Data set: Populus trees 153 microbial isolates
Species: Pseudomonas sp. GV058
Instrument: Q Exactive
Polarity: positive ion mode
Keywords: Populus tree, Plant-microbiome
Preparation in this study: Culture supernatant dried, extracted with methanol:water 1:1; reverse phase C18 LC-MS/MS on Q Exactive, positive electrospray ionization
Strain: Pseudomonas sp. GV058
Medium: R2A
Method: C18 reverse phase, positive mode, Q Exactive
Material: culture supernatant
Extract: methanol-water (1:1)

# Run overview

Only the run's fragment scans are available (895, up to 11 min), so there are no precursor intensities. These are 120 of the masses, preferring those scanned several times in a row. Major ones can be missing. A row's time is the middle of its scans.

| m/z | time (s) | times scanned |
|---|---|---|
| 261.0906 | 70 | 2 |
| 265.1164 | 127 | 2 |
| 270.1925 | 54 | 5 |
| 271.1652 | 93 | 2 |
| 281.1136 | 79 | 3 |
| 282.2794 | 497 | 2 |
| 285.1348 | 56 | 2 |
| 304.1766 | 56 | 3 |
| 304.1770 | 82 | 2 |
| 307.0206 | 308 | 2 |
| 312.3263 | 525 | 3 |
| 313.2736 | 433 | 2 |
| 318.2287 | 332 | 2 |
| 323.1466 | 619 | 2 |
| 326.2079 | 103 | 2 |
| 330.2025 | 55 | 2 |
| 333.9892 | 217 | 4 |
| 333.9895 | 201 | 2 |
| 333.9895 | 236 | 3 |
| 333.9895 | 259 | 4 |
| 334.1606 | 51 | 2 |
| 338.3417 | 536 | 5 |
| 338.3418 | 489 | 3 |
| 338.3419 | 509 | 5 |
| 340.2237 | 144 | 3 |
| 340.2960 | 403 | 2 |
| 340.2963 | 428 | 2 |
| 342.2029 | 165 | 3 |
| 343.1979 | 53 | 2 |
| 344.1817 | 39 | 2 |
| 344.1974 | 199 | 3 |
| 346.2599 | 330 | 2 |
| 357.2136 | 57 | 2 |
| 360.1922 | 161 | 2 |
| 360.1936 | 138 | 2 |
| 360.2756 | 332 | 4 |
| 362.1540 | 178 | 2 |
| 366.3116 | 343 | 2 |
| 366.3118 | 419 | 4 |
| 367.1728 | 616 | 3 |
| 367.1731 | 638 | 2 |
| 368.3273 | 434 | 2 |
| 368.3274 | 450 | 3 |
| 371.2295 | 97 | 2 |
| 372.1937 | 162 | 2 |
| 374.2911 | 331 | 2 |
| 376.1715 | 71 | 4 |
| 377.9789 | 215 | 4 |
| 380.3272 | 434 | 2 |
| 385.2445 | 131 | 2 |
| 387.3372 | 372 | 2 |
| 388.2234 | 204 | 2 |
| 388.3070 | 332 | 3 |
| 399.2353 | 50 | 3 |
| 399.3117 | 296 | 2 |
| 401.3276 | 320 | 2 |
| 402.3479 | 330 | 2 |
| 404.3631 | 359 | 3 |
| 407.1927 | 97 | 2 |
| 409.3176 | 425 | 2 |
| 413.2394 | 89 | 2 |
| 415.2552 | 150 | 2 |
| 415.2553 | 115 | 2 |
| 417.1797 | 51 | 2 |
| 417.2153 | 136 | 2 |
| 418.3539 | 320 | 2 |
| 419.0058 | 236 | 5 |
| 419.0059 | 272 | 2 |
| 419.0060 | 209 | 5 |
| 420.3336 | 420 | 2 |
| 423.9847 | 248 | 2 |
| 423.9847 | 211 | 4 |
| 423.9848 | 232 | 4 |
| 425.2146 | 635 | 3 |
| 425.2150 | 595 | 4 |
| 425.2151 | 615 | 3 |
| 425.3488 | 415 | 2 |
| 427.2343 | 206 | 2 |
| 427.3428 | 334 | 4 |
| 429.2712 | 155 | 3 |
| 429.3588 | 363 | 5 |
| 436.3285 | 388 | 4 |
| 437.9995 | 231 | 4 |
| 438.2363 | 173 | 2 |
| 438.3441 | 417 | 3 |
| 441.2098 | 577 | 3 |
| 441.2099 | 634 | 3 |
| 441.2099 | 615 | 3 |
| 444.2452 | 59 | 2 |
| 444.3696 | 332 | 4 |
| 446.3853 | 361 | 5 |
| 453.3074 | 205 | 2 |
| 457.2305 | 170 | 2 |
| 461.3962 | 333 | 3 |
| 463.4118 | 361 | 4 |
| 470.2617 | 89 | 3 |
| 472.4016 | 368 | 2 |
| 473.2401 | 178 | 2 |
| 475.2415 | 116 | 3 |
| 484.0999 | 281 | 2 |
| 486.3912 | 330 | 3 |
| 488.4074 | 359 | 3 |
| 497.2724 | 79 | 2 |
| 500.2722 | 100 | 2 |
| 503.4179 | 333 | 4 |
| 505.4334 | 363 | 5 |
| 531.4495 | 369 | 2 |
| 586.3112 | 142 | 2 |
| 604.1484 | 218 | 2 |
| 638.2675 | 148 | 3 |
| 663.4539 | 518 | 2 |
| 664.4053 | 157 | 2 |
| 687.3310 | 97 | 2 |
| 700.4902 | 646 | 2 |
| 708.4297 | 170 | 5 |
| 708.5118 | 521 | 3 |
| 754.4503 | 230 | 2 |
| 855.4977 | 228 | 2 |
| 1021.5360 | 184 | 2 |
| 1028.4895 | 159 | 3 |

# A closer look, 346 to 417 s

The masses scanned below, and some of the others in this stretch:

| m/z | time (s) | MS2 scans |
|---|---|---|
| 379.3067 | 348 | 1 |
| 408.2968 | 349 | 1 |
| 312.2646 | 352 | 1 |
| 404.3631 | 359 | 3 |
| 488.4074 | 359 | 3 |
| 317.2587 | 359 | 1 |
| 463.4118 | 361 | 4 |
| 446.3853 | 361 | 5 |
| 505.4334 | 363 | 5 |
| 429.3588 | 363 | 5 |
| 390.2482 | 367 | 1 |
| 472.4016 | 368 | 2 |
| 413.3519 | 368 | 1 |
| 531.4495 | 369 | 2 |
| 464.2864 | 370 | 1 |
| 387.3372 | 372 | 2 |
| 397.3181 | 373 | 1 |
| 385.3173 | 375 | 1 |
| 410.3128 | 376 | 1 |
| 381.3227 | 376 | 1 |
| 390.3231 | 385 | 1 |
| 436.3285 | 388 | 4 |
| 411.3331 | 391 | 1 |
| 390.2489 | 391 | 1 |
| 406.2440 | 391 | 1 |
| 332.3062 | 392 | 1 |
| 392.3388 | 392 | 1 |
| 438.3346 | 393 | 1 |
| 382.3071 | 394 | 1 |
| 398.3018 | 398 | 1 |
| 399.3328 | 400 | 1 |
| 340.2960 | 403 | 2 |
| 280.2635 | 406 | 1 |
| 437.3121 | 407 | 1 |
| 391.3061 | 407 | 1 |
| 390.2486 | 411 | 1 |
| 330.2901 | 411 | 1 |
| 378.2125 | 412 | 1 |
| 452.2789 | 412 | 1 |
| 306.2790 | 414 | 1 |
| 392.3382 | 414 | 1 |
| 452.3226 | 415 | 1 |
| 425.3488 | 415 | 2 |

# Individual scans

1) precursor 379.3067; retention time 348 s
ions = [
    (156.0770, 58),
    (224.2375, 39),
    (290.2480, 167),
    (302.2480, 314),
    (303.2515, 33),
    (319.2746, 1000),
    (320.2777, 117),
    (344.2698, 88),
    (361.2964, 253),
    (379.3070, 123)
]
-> The ion is C21H39N4O2+.
Peak assignments: 379.3070 = C21H39N4O2+ (precursor); 361.2964 = C21H37N4O+ (loss of H2O); 344.2698 = C21H34N3O+ (loss of H2O + NH3); 319.2746 = C20H35N2O+ (loss of CH4N2O); 302.2480 = C20H32NO+ (loss of CH7N3O); 290.2480 = C19H32NO+ (loss of C2H7N3O); 156.0770 = C6H10N3O2+

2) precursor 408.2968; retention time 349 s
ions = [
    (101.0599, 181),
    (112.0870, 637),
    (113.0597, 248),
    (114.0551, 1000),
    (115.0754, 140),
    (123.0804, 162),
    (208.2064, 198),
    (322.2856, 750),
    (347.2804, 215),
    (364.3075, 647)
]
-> Mass differences fit CO2 to 364.3075. Tentative formulas, best first: C21H38N5O3+ 0.72. If right, neutral C21H37N5O3, [M+H]+. Assuming C21H38N5O3+: fragments: 364.3075 C20H38N5O+, 347.2804 C20H35N4O+, 322.2856 C19H36N3O+, 208.2064 C14H26N+, 123.0804 C8H11O+, 115.0754 C6H11O2+, 114.0551 C5H8NO2+, 113.0597 C6H9O2+, 112.0870 C5H10N3+, 101.0599 C5H9O2+. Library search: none.

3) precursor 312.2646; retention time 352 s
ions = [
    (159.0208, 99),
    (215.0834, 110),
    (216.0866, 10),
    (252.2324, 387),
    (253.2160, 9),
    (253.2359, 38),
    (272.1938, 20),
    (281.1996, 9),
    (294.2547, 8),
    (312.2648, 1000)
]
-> Tentative formulas, best first: C17H34N3O2+ 0.53. If right, neutral C17H33N3O2, [M+H]+. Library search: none.

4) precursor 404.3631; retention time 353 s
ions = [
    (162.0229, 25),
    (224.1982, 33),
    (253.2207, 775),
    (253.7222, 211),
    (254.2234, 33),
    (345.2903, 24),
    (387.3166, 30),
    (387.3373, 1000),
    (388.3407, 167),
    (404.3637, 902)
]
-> Tentative composition C25H46N3O+.

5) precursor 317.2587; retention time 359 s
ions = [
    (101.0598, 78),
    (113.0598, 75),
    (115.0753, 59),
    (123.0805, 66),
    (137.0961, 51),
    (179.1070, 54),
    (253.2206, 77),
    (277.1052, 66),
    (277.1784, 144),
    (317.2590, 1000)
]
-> Small ions: 137.0961 C9H13O+, 123.0805 C8H11O+, 115.0753 C6H11O2+, 113.0598 C6H9O2+, 101.0598 C5H9O2+. No formula scored well. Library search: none.

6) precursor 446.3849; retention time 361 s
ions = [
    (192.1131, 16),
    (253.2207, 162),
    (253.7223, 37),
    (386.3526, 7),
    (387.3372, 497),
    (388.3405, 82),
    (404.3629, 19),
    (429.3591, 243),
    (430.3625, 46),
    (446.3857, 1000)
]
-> Tentative composition C26H48N5O+.
Peak assignments: 446.3857 = C26H48N5O+ (precursor); 429.3591 = C26H45N4O+ (loss of NH3); 387.3372 = C25H43N2O+ (loss of CH5N3)

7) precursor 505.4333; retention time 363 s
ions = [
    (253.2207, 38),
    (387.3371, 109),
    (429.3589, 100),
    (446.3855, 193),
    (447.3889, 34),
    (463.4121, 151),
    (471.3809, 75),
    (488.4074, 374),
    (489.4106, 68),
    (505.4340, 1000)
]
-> Mass differences fit NH3 to 488.4074. Tentative formulas, best first: C26H57N4O5+ 0.09. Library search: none.

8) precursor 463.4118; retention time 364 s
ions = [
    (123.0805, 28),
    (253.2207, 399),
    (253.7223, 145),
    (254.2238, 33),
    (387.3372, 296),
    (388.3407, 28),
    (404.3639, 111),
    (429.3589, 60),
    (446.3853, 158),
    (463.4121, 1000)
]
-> Mass differences fit NH3 to 446.3853. Small ions: 123.0805 C8H11O+. No formula scored well. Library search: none.

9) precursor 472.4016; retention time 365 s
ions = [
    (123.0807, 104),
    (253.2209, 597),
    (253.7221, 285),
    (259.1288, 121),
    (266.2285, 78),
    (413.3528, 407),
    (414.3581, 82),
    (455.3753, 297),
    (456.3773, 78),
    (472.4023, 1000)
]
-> Mass differences fit NH3 to 455.3753. Small ions: 123.0807 C8H11O+. No formula scored well. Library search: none.

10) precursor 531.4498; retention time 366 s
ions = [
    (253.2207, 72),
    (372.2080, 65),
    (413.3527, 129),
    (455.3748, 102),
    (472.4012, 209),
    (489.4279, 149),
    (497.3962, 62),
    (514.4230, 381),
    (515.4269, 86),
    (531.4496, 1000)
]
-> Mass differences fit NH3 to 514.4230. Tentative formulas, best first: C31H60N2NaO3+ 0.18; C28H59N4O5+ 0.09. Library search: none.

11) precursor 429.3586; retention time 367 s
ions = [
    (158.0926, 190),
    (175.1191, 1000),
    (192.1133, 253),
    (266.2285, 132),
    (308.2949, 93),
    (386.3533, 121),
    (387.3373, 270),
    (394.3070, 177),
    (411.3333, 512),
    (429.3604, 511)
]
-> Mass differences fit HNCO to 386.3533. Small ions: 158.0926 C6H12N3O2+. No formula scored well. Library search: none.

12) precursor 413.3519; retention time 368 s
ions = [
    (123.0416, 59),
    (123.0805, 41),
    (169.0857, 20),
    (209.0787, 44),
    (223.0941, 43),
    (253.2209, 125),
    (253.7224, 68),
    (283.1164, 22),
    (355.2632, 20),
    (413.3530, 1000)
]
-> Small ions: 123.0805 C8H11O+. No formula scored well. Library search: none.

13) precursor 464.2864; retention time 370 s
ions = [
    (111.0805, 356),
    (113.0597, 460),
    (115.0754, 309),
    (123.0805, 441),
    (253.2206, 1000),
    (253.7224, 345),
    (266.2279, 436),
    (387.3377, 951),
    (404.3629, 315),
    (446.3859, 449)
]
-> The ion is C22H42NO9+. This scan alone may not settle the call.

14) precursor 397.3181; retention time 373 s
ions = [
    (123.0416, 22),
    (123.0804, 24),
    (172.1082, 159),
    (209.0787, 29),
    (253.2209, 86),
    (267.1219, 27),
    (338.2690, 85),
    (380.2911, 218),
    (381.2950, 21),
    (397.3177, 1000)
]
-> Tentative composition C21H41N4O3+.
Peak assignments: 397.3177 = C21H41N4O3+ (precursor); 380.2911 = C21H38N3O3+ (loss of NH3); 338.2690 = C20H36NO3+ (loss of CH5N3); 172.1082 = C7H14N3O2+; 123.0804 = C8H11O+

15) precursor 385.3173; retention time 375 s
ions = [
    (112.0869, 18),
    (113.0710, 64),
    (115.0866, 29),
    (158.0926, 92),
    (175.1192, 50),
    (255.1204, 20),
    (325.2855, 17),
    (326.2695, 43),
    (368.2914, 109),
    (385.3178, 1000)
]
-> Ion C20H41N4O3+, likely [M+H]+ of C20H40N4O3; structure open. Likely class: Carboxylic acids and derivatives.
Candidates for C20H40N4O3 [M+H]+, with the chance of each: C14:0 N-Acyl Arginine, CCCCCCCCCCCCCC(=O)NC(CCCN=C(N)N)C(=O)O (21%); something else (79%)
Peak assignments: 385.3178 = C20H41N4O3+ (precursor); 368.2914 = C20H38N3O3+ (loss of NH3); 326.2695 = C19H36NO3+ (loss of CH5N3); 325.2855 = C19H37N2O2+ (loss of CH4N2O); 175.1192 = C6H15N4O2+; 158.0926 = C6H12N3O2+; 115.0866 = C5H11N2O+; 113.0710 = C5H9N2O+; 112.0869 = C5H10N3+

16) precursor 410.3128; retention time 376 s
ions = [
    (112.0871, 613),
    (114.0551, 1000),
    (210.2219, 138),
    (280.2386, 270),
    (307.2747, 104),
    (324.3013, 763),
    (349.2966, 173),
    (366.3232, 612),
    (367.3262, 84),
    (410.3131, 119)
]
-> Level 4: C21H39N5O3 | [M+H]+.
Peak assignments: 410.3131 = C21H40N5O3+ (precursor); 366.3232 = C20H40N5O+ (loss of CO2); 349.2966 = C20H37N4O+ (loss of CH3NO2); 324.3013 = C19H38N3O+ (loss of C2H2N2O2); 307.2747 = C19H35N2O+; 280.2386 = C16H30N3O+; 210.2219 = C14H28N+; 114.0551 = C5H8NO2+; 112.0871 = C5H10N3+

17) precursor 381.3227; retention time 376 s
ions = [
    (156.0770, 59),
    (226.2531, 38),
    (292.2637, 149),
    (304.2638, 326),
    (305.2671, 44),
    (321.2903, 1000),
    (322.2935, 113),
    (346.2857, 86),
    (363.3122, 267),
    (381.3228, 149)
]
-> Tentative composition C21H41N4O2+.
Peak assignments: 381.3228 = C21H41N4O2+ (precursor); 363.3122 = C21H39N4O+ (loss of H2O); 346.2857 = C21H36N3O+ (loss of H2O + NH3); 321.2903 = C20H37N2O+ (loss of CH4N2O); 304.2638 = C20H34NO+ (loss of CH7N3O); 292.2637 = C19H34NO+ (loss of C2H7N3O); 156.0770 = C6H10N3O2+

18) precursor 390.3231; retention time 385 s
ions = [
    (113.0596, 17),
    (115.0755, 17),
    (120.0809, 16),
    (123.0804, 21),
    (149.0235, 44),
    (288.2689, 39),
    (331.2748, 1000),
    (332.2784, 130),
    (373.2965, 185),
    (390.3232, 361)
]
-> Tentative composition C22H40N5O+.
Peak assignments: 390.3232 = C22H40N5O+ (precursor); 373.2965 = C22H37N4O+ (loss of NH3); 331.2748 = C21H35N2O+ (loss of CH5N3)

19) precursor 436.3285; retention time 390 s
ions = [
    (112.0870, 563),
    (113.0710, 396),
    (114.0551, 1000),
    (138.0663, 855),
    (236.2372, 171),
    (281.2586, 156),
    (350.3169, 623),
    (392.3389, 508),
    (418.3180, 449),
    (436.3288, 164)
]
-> Tentative composition C23H42N5O3+.
Candidates for C23H41N5O3 [M+H]+, with the chance of each: NC(N)=NCC(=CC(=O)O)C(CCCCCCCCCCCCCO)NC1=NC=CC1 (23%); something else (77%)
Peak assignments: 436.3288 = C23H42N5O3+ (precursor); 418.3180 = C23H40N5O2+ (loss of H2O); 392.3389 = C22H42N5O+ (loss of CO2); 350.3169 = C21H40N3O+ (loss of C2H2N2O2); 281.2586 = C17H33N2O+; 236.2372 = C16H30N+; 138.0663 = C6H8N3O+; 114.0551 = C5H8NO2+; 113.0710 = C5H9N2O+; 112.0870 = C5H10N3+

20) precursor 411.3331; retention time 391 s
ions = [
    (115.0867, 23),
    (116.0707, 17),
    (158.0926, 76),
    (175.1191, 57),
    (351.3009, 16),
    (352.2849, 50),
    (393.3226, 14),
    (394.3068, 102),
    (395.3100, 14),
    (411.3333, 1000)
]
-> Tentatively the lipid FA 16:1 amide of arginine (C22H42N4O3, [M+H]+).
Peak assignments: 411.3333 = C22H43N4O3+ (precursor); 394.3068 = C22H40N3O3+ (loss of NH3); 393.3226 = C22H41N4O2+ (loss of H2O); 352.2849 = C21H38NO3+ (loss of CH5N3); 351.3009 = C21H39N2O2+ (loss of CH4N2O); 175.1191 = C6H15N4O2+; 158.0926 = C6H12N3O2+; 116.0707 = C5H10NO2+; 115.0867 = C5H11N2O+

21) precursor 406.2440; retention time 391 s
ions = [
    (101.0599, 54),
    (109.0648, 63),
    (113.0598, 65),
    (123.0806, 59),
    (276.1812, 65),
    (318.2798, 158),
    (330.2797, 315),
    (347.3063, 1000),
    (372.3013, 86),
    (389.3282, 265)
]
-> Small ions: 123.0806 C8H11O+, 113.0598 C6H9O2+, 109.0648 C7H9O+, 101.0599 C5H9O2+. No formula scored well. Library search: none.

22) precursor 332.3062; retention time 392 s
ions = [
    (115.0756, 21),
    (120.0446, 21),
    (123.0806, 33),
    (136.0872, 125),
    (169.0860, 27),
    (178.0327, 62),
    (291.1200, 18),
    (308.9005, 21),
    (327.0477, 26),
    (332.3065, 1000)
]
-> Small ions: 136.0872 C7H10N3+, 123.0806 C8H11O+, 115.0756 C6H11O2+. No formula scored well. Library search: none.

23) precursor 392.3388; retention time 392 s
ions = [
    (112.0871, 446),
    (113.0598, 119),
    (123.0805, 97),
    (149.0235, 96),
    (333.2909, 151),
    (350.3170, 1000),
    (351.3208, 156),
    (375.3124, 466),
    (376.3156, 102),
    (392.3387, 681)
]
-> Mass differences fit NH3 to 375.3124. Tentative formulas, best first: C22H42N5O+ 0.60. If right, neutral C22H41N5O, [M+H]+. Assuming C22H42N5O+: fragment formulas: 375.3124 C22H39N4O+, 350.3170 C21H40N3O+, 333.2909 C21H37N2O+, 123.0805 C8H11O+, 112.0871 C5H10N3+. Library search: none.

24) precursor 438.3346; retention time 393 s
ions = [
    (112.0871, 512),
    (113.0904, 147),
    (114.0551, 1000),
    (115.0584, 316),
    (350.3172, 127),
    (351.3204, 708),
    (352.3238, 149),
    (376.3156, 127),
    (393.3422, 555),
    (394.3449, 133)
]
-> Small ions: 114.0551 C5H8NO2+, 112.0871 C5H10N3+. No formula scored well. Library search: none.

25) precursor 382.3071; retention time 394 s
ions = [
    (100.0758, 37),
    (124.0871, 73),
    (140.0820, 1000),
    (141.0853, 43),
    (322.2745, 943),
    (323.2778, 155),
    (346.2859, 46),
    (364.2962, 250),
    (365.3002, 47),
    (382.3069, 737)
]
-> The ion is C21H40N3O3+.
Peak assignments: 382.3069 = C21H40N3O3+ (precursor); 364.2962 = C21H38N3O2+ (loss of H2O); 346.2859 = C21H36N3O+ (loss of 2 H2O); 322.2745 = C20H36NO2+ (loss of CH4N2O); 140.0820 = C6H10N3O+; 124.0871 = C6H10N3+

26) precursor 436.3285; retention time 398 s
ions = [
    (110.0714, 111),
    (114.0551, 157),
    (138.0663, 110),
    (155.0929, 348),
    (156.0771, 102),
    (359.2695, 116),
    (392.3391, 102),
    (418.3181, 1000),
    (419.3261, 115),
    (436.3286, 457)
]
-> Ion C23H42N5O3+, likely [M+H]+ of C23H41N5O3; structure open.
Candidates for C23H41N5O3 [M+H]+, with the chance of each: NC(N)=NCC(=CC(=O)O)C(CCCCCCCCCCCCCO)NC1=NC=CC1 (31%); something else (69%)
Peak assignments: 436.3286 = C23H42N5O3+ (precursor); 419.3261 = C23H41N5O2+•; 418.3181 = C23H40N5O2+ (loss of H2O); 392.3391 = C22H42N5O+ (loss of CO2); 359.2695 = C22H35N2O2+ (loss of CH7N3O); 156.0771 = C6H10N3O2+; 155.0929 = C6H11N4O+; 138.0663 = C6H8N3O+; 114.0551 = C5H8NO2+; 110.0714 = C5H8N3+

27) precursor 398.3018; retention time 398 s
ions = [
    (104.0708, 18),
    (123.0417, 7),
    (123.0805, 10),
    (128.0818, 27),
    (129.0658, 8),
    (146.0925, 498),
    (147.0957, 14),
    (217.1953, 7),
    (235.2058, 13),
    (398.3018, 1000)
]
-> Tentative formulas, best first: C21H40N3O4+ 0.84. If right, neutral C21H39N3O4, [M+H]+. Assuming C21H40N3O4+: fragments: 146.0925 C5H12N3O2+, 128.0818 C5H10N3O+. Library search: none.

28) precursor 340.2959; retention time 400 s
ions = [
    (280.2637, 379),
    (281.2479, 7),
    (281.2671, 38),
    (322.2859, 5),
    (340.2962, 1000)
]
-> Ion C19H38N3O2+, likely [M+H]+ of C19H37N3O2; structure open.
Candidates for C19H37N3O2 [M+H]+, with the chance of each: CCCCCCCCCCCCCCC(=CC(=O)O)CN=C(N)N (in silico) (8%); 18-(diaminomethylideneamino)octadec-9-enoic acid, NC(N)=NCCCCCCCCC=CCCCCCCCC(=O)O (6%); something else (86%)
Peak assignments: 340.2962 = C19H38N3O2+ (precursor); 280.2637 = C18H34NO+ (loss of CH4N2O)

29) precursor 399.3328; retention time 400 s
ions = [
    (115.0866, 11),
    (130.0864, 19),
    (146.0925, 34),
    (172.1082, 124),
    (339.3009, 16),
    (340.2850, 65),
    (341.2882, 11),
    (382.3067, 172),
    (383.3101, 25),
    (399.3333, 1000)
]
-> [M+H]+ of C21H42N4O3; a weak lead is CCCCCCCCCCCCCC(=O)NC(CCCN=C(N)N)C(=O)OC or something close to it. Likely class: Carboxylic acids and derivatives.
Peak assignments: 399.3333 = C21H43N4O3+ (precursor); 382.3067 = C21H40N3O3+ (loss of NH3); 340.2850 = C20H38NO3+ (loss of CH5N3); 339.3009 = C20H39N2O2+ (loss of CH4N2O); 172.1082 = C7H14N3O2+; 146.0925 = C5H12N3O2+; 130.0864 = C6H12NO2+; 115.0866 = C5H11N2O+

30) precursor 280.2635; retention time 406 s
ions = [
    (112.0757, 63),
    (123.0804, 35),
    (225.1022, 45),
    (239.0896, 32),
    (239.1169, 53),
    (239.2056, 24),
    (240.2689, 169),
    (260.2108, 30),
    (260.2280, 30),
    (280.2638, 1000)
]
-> Ion C18H34NO+, likely [M+H]+ of C18H33NO; structure open.
Peak assignments: 280.2638 = C18H34NO+ (precursor); 123.0804 = C8H11O+; 112.0757 = C6H10NO+

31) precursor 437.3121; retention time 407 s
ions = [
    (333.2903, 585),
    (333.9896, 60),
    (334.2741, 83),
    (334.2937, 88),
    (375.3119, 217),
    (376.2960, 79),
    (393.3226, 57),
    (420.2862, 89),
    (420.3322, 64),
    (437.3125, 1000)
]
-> Tentative composition C23H41N4O4+.
Peak assignments: 437.3125 = C23H41N4O4+ (precursor); 420.2862 = C23H38N3O4+ (loss of NH3); 393.3226 = C22H41N4O2+ (loss of CO2); 376.2960 = C22H38N3O2+ (loss of CH3NO2); 375.3119 = C22H39N4O+ (loss of CH2O3); 334.2741 = C21H36NO2+; 333.2903 = C21H37N2O+

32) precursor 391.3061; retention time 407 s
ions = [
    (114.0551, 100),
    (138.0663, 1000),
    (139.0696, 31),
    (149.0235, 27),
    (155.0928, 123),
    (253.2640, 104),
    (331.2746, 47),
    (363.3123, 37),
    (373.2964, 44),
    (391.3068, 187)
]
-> Tentative formulas, best first: C22H39N4O2+ 0.86. If right, neutral C22H38N4O2, [M+H]+. Assuming C22H39N4O2+: fragment formulas: 373.2964 C22H37N4O+, 331.2746 C21H35N2O+, 253.2640 C16H33N2+, 155.0928 C6H11N4O+, 138.0663 C6H8N3O+, 114.0551 C5H8NO2+. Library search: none.

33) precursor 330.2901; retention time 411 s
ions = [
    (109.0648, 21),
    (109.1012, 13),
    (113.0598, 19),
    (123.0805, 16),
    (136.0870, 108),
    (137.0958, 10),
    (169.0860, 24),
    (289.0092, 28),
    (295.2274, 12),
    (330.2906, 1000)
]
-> Small ions: 136.0870 C7H10N3+, 123.0805 C8H11O+, 113.0598 C6H9O2+, 109.1012 C8H13+, 109.0648 C7H9O+. No formula scored well. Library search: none.

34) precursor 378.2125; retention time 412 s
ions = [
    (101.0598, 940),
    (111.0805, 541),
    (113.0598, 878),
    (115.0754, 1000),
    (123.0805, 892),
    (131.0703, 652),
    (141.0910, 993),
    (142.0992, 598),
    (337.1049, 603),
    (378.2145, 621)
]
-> Tentative composition C17H32NO8+.
Peak assignments: 378.2145 = C17H32NO8+ (precursor); 141.0910 = C8H13O2+; 131.0703 = C6H11O3+; 123.0805 = C8H11O+; 115.0754 = C6H11O2+; 113.0598 = C6H9O2+; 111.0805 = C7H11O+; 101.0598 = C5H9O2+

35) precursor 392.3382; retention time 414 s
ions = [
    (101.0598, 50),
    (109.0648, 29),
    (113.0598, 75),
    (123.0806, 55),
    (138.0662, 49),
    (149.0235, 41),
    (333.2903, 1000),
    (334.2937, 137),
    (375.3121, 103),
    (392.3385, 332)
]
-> Tentative composition C22H42N5O+.
Peak assignments: 392.3385 = C22H42N5O+ (precursor); 375.3121 = C22H39N4O+ (loss of NH3); 333.2903 = C21H37N2O+ (loss of CH5N3); 138.0662 = C6H8N3O+; 123.0806 = C8H11O+

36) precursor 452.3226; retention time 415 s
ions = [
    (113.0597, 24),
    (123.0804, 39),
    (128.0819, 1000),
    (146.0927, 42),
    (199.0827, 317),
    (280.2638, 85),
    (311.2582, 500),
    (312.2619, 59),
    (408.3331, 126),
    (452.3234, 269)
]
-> Mass differences fit CO2 to 408.3331. Small ions: 128.0819 C5H10N3O+. No formula scored well. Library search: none.

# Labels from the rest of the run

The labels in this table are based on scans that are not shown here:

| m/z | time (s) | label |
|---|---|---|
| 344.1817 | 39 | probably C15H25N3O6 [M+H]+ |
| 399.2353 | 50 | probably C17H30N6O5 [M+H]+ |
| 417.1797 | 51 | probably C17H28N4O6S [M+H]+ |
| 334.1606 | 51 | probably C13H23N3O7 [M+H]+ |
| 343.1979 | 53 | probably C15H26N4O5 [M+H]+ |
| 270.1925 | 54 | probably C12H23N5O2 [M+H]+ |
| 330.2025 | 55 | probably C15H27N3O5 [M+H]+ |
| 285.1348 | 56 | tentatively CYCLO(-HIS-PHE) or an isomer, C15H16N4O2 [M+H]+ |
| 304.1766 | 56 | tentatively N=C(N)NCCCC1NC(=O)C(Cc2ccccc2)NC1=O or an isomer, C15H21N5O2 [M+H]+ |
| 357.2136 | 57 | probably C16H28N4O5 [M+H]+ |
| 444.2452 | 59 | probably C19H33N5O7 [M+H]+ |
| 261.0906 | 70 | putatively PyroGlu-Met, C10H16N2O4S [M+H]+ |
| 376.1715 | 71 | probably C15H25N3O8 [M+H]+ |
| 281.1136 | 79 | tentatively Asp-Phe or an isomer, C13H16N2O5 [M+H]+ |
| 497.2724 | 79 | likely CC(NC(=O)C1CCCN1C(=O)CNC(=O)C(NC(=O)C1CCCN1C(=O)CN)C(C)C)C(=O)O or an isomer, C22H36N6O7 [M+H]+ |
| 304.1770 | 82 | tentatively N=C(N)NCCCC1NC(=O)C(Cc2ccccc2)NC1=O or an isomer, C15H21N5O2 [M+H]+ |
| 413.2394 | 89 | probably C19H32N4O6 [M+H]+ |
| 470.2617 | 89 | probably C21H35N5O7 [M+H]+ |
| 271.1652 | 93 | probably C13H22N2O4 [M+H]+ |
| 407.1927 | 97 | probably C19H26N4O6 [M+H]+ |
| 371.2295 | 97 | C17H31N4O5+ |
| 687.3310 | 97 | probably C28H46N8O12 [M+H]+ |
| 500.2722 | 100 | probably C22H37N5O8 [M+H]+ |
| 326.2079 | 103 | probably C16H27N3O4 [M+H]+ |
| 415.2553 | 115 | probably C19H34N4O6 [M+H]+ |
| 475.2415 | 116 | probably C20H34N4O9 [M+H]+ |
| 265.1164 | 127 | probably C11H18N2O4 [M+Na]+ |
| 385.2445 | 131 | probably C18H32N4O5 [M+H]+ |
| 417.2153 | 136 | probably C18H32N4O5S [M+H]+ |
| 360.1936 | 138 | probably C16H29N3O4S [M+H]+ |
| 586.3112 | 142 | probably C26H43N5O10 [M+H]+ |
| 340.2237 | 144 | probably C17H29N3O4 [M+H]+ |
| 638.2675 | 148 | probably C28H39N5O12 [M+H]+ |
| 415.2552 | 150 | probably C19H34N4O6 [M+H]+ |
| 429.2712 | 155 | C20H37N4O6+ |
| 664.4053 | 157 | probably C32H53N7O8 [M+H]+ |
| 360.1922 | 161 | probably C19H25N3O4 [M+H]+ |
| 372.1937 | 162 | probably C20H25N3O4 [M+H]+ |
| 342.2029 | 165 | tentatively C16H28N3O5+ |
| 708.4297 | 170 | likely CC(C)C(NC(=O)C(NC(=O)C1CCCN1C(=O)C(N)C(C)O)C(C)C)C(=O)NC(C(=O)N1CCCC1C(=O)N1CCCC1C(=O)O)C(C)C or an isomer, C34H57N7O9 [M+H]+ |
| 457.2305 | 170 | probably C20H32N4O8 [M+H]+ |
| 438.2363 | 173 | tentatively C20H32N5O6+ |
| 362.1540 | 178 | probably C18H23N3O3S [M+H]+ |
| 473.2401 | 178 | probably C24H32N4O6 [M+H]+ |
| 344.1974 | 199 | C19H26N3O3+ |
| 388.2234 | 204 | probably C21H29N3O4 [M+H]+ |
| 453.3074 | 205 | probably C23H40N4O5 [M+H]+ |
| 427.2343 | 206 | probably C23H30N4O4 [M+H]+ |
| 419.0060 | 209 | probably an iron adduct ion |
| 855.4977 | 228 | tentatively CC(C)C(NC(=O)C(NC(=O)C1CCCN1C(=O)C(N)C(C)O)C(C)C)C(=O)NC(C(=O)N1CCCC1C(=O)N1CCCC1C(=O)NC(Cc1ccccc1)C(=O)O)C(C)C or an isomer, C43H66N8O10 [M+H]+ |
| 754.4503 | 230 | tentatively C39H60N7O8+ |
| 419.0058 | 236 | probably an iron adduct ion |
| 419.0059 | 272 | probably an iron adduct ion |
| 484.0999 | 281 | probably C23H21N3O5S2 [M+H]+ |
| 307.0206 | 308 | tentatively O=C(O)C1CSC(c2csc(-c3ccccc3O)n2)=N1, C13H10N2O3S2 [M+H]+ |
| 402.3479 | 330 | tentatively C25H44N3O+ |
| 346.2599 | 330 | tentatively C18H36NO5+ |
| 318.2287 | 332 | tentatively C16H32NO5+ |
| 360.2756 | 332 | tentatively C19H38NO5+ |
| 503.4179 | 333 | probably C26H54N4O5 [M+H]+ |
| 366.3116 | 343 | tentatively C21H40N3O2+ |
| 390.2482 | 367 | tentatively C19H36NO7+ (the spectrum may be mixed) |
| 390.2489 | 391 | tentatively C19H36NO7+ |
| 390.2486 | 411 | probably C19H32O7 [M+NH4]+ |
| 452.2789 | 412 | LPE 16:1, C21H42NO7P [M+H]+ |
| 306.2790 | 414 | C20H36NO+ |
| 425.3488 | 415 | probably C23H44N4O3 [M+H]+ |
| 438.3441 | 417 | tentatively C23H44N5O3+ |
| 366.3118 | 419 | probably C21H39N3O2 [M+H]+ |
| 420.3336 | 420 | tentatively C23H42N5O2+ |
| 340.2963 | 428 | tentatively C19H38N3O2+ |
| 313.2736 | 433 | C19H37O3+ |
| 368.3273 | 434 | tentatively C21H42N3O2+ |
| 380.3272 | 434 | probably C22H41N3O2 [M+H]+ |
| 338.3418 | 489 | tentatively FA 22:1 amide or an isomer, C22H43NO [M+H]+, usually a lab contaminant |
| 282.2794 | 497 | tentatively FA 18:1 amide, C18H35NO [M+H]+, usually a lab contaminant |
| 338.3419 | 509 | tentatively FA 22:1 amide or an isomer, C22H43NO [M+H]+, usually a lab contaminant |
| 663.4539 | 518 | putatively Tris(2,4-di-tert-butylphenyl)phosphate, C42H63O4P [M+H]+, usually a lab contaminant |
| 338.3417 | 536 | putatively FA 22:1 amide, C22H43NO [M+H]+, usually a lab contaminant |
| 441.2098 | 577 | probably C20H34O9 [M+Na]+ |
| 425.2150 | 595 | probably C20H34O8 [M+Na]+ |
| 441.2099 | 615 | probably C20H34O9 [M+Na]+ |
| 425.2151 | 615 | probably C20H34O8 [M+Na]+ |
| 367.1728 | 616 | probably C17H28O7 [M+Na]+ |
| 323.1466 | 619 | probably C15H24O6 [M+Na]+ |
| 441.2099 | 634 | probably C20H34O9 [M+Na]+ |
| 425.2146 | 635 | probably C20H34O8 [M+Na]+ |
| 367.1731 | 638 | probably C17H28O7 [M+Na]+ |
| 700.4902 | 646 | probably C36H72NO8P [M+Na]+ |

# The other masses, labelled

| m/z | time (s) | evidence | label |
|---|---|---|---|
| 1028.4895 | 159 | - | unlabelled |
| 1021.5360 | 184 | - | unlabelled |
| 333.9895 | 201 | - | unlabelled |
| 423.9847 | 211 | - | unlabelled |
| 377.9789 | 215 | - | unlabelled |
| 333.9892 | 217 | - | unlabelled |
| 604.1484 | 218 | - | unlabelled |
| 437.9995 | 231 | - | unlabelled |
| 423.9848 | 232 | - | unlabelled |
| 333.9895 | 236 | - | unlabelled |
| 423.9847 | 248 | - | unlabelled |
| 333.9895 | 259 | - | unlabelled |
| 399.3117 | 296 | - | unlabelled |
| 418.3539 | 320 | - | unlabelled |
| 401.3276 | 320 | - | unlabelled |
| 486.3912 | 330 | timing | probably [M+H-NH3]+ of the molecule that gives 503.4179 (C26H54N4O5) |
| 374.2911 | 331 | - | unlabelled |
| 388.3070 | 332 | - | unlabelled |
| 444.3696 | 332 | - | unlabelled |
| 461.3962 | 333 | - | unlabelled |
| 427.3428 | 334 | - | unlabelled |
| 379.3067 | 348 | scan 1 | C21H39N4O2+ |
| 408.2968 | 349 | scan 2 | unlabelled |
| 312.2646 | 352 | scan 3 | unlabelled |
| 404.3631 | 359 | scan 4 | tentatively C25H46N3O+ |
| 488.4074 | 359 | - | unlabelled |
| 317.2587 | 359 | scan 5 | unlabelled |
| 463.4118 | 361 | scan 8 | unlabelled |
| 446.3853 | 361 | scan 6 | tentatively C26H48N5O+ |
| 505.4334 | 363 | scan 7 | unlabelled |
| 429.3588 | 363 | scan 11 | unlabelled |
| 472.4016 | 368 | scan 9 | unlabelled |
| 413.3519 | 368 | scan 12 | unlabelled |
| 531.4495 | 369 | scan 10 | unlabelled |
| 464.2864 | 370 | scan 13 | probably C22H42NO9+ |
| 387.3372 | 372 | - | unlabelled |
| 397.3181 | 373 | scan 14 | tentatively C21H41N4O3+ |
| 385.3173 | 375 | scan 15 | probably C20H40N4O3 [M+H]+ |
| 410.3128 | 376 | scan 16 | probably C21H39N5O3 [M+H]+ |
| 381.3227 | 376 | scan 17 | tentatively C21H41N4O2+ |
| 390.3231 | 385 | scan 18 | tentatively C22H40N5O+ |
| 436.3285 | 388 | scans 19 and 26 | probably C23H41N5O3 [M+H]+ |
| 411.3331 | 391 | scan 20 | tentatively FA 16:1 amide of arginine, C22H42N4O3 [M+H]+ |
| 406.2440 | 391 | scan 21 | unlabelled |
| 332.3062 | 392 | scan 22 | unlabelled |
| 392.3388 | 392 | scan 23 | unlabelled |
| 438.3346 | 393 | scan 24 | unlabelled |
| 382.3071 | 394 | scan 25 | C21H40N3O3+ |
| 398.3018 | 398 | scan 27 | unlabelled |
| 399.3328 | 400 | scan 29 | tentatively CCCCCCCCCCCCCC(=O)NC(CCCN=C(N)N)C(=O)OC or an isomer, C21H42N4O3 [M+H]+ |
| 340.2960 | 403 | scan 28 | probably C19H37N3O2 [M+H]+ |
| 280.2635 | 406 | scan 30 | probably C18H33NO [M+H]+ |
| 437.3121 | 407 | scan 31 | tentatively C23H41N4O4+ |
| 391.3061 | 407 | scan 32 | unlabelled |
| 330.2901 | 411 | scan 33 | unlabelled |
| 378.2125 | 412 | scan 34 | tentatively C17H32NO8+ |
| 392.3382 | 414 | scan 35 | tentatively C22H42N5O+ |
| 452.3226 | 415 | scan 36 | unlabelled |
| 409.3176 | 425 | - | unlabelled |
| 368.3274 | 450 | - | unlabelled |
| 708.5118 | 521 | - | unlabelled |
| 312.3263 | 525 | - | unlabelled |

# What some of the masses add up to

- At 333 s, 2 masses probably come from one molecule, C26H54N4O5: 503.4179 [M+H]+ and 486.3912 [M+H-NH3]+.